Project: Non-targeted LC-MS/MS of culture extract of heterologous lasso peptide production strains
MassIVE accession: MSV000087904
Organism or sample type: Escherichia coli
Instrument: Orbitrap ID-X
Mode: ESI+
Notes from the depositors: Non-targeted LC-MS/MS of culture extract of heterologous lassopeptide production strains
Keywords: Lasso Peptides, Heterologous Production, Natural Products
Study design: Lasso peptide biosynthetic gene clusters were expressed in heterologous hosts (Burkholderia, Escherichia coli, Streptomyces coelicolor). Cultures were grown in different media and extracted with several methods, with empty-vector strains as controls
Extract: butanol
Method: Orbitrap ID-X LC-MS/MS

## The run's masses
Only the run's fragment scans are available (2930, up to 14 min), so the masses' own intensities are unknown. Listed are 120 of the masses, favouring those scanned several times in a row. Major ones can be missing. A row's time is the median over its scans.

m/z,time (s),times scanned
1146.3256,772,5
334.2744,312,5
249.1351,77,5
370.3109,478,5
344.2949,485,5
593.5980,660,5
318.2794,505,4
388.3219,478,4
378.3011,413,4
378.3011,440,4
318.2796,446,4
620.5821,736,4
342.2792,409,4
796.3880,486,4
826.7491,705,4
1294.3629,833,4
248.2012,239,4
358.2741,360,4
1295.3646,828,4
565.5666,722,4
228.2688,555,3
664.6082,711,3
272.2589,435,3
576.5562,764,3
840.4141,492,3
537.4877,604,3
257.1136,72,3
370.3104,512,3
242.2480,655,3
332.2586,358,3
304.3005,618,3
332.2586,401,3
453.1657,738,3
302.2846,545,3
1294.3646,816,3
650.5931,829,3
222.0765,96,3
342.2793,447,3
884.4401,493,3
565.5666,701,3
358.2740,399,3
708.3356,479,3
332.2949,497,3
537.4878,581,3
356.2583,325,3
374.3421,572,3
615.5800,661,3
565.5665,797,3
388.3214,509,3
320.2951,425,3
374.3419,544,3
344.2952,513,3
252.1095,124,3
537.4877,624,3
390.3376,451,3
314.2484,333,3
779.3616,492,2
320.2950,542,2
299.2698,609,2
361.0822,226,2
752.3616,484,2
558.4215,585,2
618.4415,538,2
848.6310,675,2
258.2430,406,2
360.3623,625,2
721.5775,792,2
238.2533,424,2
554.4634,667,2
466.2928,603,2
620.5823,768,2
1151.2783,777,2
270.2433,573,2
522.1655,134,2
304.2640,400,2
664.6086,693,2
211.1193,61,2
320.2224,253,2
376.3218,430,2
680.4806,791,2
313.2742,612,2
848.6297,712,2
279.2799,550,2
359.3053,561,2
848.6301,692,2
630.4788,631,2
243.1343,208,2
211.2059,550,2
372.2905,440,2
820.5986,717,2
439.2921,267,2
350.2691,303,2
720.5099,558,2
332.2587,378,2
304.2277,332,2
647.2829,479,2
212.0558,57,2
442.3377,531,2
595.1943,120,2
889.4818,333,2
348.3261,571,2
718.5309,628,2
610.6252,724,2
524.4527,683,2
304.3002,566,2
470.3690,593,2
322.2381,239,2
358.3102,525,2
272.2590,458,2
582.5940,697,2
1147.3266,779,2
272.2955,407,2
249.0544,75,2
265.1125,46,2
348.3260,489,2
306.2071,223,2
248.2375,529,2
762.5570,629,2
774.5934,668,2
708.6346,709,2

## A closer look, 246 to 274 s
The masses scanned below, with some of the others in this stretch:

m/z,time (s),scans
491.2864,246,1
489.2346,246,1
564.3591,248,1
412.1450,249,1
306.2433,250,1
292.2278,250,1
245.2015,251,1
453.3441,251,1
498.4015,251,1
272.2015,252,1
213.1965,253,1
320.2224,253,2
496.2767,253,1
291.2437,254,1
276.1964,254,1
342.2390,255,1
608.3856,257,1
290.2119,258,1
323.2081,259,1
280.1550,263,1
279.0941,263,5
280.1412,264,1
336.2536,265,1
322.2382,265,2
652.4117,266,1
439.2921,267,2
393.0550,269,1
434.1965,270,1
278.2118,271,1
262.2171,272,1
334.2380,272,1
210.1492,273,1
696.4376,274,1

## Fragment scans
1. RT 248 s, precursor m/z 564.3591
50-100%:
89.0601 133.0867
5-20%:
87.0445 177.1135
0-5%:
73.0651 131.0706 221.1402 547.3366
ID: dodecaethylene glycol, OCCOCCOCCOCCOCCOCCOCCOCCOCCOCCOCCOCCO; C24H50O13, [M+NH4]+. No standard was run. Likely class: Organooxygen compounds.
Peak assignments: 87.0445: C4H7O2+; 89.0601: C4H9O2+; 133.0867: C6H13O3+
Structure candidates for C24H50O13 [M+NH4]+, most likely first: dodecaethylene glycol, OCCOCCOCCOCCOCCOCCOCCOCCOCCOCCOCCOCCO (0.97); not listed (0.03)

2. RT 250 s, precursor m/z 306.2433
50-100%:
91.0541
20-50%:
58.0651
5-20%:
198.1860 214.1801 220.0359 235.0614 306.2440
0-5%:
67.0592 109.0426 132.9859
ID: Ion C19H32NO2+, likely [M]+ of C19H32NO2; structure open. Likely class: Benzene and substituted derivatives.
Peak assignments: 58.0651: C3H8N+; 91.0541: C7H7+; 198.1860: C12H24NO+ (C7H8O lost); 214.1801: C12H24NO2+ (C7H8 lost); 306.2440: C19H32NO2+ precursor
Structure candidates for C19H32NO2 [M]+, most likely first: C[N+](C)(CCCCCCCCCC(=O)O)Cc1ccccc1 (in silico) (0.21); not listed (0.79)

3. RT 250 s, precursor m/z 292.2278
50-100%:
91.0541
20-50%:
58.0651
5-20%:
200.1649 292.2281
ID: Ion C18H30NO2+, likely [M]+ of C18H30NO2; structure open. Likely class: Benzene and substituted derivatives.
Peak assignments: 58.0651: C3H8N+; 91.0541: C7H7+; 200.1649: C11H22NO2+ (C7H8 lost); 292.2281: C18H30NO2+ precursor
Structure candidates for C18H30NO2 [M]+, most likely first: C[N+](C)(CCCCCCCCC(=O)O)Cc1ccccc1 (in silico) (0.13); not listed (0.87)

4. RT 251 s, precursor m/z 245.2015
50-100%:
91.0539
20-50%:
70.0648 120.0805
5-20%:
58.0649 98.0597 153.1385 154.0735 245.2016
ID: The ion is C16H25N2+.
Peak assignments: 58.0649: C3H8N+ (C13H17N lost); 70.0648: C4H8N+ (C12H17N lost); 91.0539: C7H7+ (C9H18N2 lost); 120.0805: C8H10N+ (C8H15N lost); 153.1385: C9H17N2+ (C7H8 lost); 245.2016: C16H25N2+ precursor

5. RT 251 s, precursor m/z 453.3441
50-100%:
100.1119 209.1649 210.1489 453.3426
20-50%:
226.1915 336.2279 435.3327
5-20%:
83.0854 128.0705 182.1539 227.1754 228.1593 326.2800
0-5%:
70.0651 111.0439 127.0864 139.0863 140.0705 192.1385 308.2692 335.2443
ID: The ion is C24H45N4O4+.
Peak assignments: 83.0854: C6H11+; 100.1119: C6H14N+; 111.0439: C6H7O2+; 128.0705: C6H10NO2+; 182.1539: C11H20NO+; 209.1649: C12H21N2O+; 210.1489: C12H20NO2+; 226.1915: C12H24N3O+; 227.1754: C12H23N2O2+; 228.1593: C12H22NO3+; 326.2800: C18H36N3O2+ (C6H9NO2 lost); 336.2279: C18H30N3O3+ (C6H15NO lost); 435.3327: C24H43N4O3+ (H2O lost); 453.3426: C24H45N4O4+ precursor

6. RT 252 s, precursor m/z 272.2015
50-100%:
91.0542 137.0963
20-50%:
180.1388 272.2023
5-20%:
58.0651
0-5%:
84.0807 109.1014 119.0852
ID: The ion is C18H26NO+. Likely class: Benzene and substituted derivatives.
Peak assignments: 58.0651: C3H8N+; 84.0807: C5H10N+ (C13H16O lost); 91.0542: C7H7+ (C11H19NO lost); 137.0963: C9H13O+ (C9H13N lost); 180.1388: C11H18NO+ (C7H8 lost); 272.2023: C18H26NO+ precursor

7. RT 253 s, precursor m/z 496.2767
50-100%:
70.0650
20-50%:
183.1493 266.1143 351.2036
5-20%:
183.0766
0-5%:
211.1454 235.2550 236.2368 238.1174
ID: Ion C23H38N5O7+, likely [M+H]+ of C23H37N5O7; structure open. Likely class: Polypeptides.
Peak assignments: 70.0650: C4H8N+; 183.0766: C8H11N2O3+; 183.1493: C10H19N2O+; 266.1143: C14H18O5+•; 351.2036: C19H29NO5+•
Structure candidates for C23H37N5O7 [M+H]+, most likely first: CCC(C)C(NC(=O)C1CCCN1C(=O)CNC(=O)C1CCC(=O)N1)C(=O)NC(C(=O)O)C(C)C (in silico) (0.08); CC(C)CC(NC(=O)C1CCCN1C(=O)CNC(=O)C1CCC(=O)N1)C(=O)NC(C(=O)O)C(C)C (in silico) (0.06); not listed (0.86)

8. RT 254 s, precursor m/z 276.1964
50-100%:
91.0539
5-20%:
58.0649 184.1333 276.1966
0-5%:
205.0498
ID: The ion is C17H26NO2+. Likely class: Benzene and substituted derivatives.
Peak assignments: 58.0649: C3H8N+; 91.0539: C7H7+ (C10H19NO2 lost); 184.1333: C10H18NO2+ (C7H8 lost); 276.1966: C17H26NO2+ precursor

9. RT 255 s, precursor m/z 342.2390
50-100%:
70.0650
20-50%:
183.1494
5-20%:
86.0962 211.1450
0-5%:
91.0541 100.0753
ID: diprotin A, CCC(C)C(N)C(=O)N1CCCC1C(=O)NC(C(=O)O)C(C)CC or a close isomer (C17H31N3O4, [M+H]+).
Peak assignments: 70.0650: C4H8N+; 86.0962: C5H12N+; 183.1494: C10H19N2O+ (C7H13NO3 lost)
Structure candidates for C17H31N3O4 [M+H]+, most likely first: diprotin A, CCC(C)C(N)C(=O)N1CCCC1C(=O)NC(C(=O)O)C(C)CC (0.39); Ile-Pro-Leu, CCC(C)C(N)C(=O)N1CCCC1C(=O)NC(CC(C)C)C(=O)O (0.04); Leu-Pro-Ile, CCC(C)C(NC(=O)C1CCCN1C(=O)C(N)CC(C)C)C(=O)O (0.03); not listed (0.54)

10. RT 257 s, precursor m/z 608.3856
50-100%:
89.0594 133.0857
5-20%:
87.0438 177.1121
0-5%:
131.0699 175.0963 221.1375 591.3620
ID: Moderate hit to HO-PEG13-OH, OCCOCCOCCOCCOCCOCCOCCOCCOCCOCCOCCOCCOCCO; C26H54O14 as [M+NH4]+. The formula is firmer than the structure.
Peak assignments: 87.0438: C4H7O2+; 89.0594: C4H9O2+; 133.0857: C6H13O3+; 177.1121: C8H17O4+; 221.1375: C10H21O5+

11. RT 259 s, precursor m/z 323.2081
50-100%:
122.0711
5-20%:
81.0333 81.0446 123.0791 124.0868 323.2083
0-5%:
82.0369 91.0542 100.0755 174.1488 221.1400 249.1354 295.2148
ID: Formula candidates: C16H27N4O3+, score 0.58. Under C16H27N4O3+: fragment formulas: 124.0868 C6H10N3+, 122.0711 C6H8N3+, 100.0755 C5H10NO+, 81.0446 C4H5N2+, 81.0333 C5H5O+.

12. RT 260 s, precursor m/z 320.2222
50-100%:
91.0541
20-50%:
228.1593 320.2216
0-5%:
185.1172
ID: The ion is C19H30NO3+.
Peak assignments: 91.0541: C7H7+; 185.1172: C10H17O3+ (C9H13N lost); 228.1593: C12H22NO3+ (C7H8 lost); 320.2216: C19H30NO3+ precursor

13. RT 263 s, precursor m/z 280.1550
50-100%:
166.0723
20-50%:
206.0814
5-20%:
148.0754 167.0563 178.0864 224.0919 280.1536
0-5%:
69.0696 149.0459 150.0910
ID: Unknown.

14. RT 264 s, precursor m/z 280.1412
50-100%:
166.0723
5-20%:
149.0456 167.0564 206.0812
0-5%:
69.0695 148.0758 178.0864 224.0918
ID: Low-mass fragments fit 167.0564 C6H7N4O2+, 166.0723 C6H8N5O+, 149.0456 C6H5N4O+. Formula candidates: C12H18N5O3+, score 0.32.

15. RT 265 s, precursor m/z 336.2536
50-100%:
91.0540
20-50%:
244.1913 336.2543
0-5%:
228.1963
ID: The ion is C20H34NO3+.
Peak assignments: 91.0540: C7H7+; 228.1963: C13H26NO2+ (C7H8O lost); 244.1913: C13H26NO3+ (C7H8 lost); 336.2543: C20H34NO3+ precursor

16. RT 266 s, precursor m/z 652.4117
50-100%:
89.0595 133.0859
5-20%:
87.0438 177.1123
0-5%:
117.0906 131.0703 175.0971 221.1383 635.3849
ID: C28H58O15, [M+NH4]+: HO-PEG14-OH or an isomer (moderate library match). OCCOCCOCCOCCOCCOCCOCCOCCOCCOCCOCCOCCOCCOCCO.
Peak assignments: 87.0438: C4H7O2+; 89.0595: C4H9O2+; 117.0906: C6H13O2+; 131.0703: C6H11O3+; 133.0859: C6H13O3+; 175.0971: C8H15O4+; 177.1123: C8H17O4+; 221.1383: C10H21O5+; 635.3849: C28H59O15+ (NH3 lost)

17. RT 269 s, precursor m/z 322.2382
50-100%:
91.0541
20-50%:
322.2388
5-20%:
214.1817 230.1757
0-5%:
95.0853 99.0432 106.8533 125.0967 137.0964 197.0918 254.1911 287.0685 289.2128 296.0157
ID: The ion is C19H32NO3+.
Peak assignments: 91.0541: C7H7+; 230.1757: C12H24NO3+ (C7H8 lost); 322.2388: C19H32NO3+ precursor

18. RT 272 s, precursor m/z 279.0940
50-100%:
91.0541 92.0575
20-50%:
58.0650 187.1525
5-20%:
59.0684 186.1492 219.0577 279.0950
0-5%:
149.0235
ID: The ion is C18H16OP+. Some main peaks are unassigned, so the spectrum may be mixed.

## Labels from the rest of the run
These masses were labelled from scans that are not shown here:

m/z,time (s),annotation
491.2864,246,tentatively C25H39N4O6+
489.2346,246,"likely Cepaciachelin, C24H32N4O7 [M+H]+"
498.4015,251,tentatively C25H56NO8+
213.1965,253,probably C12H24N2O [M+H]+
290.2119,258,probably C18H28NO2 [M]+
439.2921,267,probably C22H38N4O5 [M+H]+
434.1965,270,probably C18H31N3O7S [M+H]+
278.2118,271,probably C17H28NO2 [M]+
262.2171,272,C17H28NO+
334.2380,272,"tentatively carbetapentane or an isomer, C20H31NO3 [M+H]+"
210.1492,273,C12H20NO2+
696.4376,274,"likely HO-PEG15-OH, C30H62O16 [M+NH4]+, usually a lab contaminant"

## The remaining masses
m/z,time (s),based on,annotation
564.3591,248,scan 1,"dodecaethylene glycol, C24H50O13 [M+NH4]+, usually a lab contaminant"
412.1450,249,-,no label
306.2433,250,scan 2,probably C19H32NO2 [M]+
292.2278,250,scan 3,probably C18H30NO2 [M]+
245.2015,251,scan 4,C16H25N2+
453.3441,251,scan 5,C24H45N4O4+
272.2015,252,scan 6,C18H26NO+
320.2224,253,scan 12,C19H30NO3+
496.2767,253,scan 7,probably C23H37N5O7 [M+H]+
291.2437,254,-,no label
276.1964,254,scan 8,C17H26NO2+
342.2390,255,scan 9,"diprotin A or an isomer, C17H31N3O4 [M+H]+"
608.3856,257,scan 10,"tentatively HO-PEG13-OH or an isomer, C26H54O14 [M+NH4]+, usually a lab contaminant"
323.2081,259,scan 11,no label
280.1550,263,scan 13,no label
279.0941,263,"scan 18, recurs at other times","probably C18H16OP+ (the spectrum may be mixed) (perhaps background, or a peak's tail)"
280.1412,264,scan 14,no label
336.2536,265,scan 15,C20H34NO3+
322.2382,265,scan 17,C19H32NO3+
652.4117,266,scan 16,"tentatively HO-PEG14-OH or an isomer, C28H58O15 [M+NH4]+, usually a lab contaminant"
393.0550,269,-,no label